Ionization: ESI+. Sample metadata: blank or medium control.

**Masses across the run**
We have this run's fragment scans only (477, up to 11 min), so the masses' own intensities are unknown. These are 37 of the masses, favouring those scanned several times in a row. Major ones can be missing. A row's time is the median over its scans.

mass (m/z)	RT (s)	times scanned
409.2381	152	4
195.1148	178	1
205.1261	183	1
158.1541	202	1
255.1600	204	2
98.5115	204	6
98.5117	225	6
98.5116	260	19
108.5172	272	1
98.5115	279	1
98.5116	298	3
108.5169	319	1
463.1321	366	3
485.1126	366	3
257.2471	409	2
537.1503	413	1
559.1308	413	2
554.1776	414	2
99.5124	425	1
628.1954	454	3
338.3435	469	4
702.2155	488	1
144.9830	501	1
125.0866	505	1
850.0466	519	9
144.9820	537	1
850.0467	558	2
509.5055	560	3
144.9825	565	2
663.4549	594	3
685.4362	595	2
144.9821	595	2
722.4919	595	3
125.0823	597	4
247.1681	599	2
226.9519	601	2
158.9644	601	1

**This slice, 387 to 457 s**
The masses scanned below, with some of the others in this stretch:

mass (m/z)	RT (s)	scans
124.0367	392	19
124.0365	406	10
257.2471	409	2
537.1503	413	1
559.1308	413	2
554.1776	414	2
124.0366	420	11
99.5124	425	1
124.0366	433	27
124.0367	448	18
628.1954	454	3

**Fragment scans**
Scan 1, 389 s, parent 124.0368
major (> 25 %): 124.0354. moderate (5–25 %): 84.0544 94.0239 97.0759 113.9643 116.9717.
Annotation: Best ion formula, uncertain: C4H7NNaO2+. This scan alone may not settle the call.

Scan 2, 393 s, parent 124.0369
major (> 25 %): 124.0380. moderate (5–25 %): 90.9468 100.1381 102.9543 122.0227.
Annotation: Best ion formula, uncertain: C4H7NNaO2+. This scan alone may not settle the call.

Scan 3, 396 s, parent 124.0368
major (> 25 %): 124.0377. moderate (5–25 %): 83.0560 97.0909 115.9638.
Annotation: Best ion formula, uncertain: C4H7NNaO2+. This scan alone may not settle the call.

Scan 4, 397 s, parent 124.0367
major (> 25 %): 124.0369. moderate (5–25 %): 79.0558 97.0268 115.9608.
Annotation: Best ion formula, uncertain: C4H7NNaO2+.

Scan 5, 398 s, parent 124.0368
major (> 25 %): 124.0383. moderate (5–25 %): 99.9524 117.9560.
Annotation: Best ion formula, uncertain: C4H7NNaO2+. This scan alone may not settle the call.

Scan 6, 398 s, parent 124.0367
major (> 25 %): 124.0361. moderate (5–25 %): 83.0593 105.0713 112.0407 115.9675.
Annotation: Best ion formula, uncertain: C4H7NNaO2+. This scan alone may not settle the call.

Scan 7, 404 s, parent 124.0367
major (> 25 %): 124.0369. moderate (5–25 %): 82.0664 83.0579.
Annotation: Best ion formula, uncertain: C4H7NNaO2+. This scan alone may not settle the call.

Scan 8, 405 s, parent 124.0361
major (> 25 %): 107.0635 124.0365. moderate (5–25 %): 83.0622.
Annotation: Best ion formula, uncertain: C4H7NNaO2+. This scan alone may not settle the call.

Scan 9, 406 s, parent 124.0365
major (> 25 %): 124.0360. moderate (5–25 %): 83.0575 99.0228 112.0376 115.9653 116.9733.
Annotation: Best ion formula, uncertain: C4H7NNaO2+. This scan alone may not settle the call.

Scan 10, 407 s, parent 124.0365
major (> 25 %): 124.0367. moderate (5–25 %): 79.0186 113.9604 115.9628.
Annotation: Best ion formula, uncertain: C4H7NNaO2+. This scan alone may not settle the call.

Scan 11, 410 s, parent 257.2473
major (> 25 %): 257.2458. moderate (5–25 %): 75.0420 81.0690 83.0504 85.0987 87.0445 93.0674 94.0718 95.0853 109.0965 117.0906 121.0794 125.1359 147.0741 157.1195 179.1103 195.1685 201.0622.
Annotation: C16H33O2+; most likely C16H32O2 as [M+H]+. No structure assigned.

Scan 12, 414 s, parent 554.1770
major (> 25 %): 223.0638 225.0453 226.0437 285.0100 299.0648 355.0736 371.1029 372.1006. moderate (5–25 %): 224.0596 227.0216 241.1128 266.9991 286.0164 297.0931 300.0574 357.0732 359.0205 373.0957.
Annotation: No confident formula. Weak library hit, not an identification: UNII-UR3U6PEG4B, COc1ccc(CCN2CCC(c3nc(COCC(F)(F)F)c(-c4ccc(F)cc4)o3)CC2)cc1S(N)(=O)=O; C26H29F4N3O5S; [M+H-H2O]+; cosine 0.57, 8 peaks.

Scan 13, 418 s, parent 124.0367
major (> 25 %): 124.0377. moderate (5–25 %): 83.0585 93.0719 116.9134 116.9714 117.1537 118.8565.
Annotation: Best ion formula, uncertain: C4H7NNaO2+. This scan alone may not settle the call.

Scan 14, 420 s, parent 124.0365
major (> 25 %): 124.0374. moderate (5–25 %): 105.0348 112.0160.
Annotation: Best ion formula, uncertain: C4H7NNaO2+. This scan alone may not settle the call.

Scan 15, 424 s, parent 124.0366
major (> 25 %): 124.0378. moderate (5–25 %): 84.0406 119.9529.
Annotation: Best ion formula, uncertain: C4H7NNaO2+. This scan alone may not settle the call.

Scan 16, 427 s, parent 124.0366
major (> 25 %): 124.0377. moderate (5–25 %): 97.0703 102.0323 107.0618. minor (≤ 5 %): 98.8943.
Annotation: Best ion formula, uncertain: C4H7NNaO2+. This scan alone may not settle the call.

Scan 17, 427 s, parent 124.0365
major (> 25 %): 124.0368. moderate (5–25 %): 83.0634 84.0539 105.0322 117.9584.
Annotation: Best ion formula, uncertain: C4H7NNaO2+. This scan alone may not settle the call.

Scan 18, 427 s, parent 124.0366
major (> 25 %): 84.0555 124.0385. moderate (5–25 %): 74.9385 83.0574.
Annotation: Best ion formula, uncertain: C4H7NNaO2+. This scan alone may not settle the call.

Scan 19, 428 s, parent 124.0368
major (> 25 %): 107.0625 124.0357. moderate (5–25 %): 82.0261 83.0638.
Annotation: Best ion formula, uncertain: C4H7NNaO2+.

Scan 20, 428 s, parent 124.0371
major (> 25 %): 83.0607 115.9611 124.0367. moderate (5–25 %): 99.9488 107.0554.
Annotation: Best ion formula, uncertain: C4H7NNaO2+. This scan alone may not settle the call.

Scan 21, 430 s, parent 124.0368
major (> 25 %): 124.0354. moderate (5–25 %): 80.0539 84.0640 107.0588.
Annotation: Best ion formula, uncertain: C4H7NNaO2+. This scan alone may not settle the call.

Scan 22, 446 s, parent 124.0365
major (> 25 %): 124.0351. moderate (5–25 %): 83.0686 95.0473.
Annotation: Best ion formula, uncertain: C4H7NNaO2+. This scan alone may not settle the call.

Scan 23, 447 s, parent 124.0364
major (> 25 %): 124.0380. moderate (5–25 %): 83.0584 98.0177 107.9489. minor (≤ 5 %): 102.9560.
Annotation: Best ion formula, uncertain: C4H7NNaO2+. This scan alone may not settle the call.

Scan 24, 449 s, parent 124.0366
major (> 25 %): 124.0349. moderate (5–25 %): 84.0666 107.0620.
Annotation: Best ion formula, uncertain: C4H7NNaO2+. This scan alone may not settle the call.

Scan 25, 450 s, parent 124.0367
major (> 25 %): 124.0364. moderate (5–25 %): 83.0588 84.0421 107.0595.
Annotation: Best ion formula, uncertain: C4H7NNaO2+. This scan alone may not settle the call.

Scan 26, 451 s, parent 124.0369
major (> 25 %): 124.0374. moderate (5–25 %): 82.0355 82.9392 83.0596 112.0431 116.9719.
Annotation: Best ion formula, uncertain: C4H7NNaO2+. This scan alone may not settle the call.

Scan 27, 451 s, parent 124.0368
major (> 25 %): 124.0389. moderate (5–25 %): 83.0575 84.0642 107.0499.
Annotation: Best ion formula, uncertain: C4H7NNaO2+. This scan alone may not settle the call.

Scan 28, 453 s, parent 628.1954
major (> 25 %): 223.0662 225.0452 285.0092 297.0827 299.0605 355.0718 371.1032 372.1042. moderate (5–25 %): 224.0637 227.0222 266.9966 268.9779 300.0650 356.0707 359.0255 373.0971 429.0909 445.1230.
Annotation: Reads as siloxane background ion.

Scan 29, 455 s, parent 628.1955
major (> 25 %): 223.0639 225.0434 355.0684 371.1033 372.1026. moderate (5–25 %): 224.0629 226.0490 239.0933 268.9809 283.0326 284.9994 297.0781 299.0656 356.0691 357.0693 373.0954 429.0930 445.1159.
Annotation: Reads as siloxane background ion.

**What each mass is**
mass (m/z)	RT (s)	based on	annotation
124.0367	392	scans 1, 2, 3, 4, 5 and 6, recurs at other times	tentatively C4H7NNaO2+ (perhaps background, or a peak's tail)
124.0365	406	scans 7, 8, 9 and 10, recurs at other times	tentatively C4H7NNaO2+ (perhaps background, or a peak's tail)
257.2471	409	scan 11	probably C16H32O2 [M+H]+
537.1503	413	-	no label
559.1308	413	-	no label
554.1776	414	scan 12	no label
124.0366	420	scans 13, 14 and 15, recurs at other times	tentatively C4H7NNaO2+ (perhaps background, or a peak's tail)
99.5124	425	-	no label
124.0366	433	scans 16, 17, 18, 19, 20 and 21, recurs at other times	tentatively C4H7NNaO2+ (perhaps background, or a peak's tail)
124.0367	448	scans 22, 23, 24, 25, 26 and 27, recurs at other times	tentatively C4H7NNaO2+ (perhaps background, or a peak's tail)
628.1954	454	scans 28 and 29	probably a siloxane background ion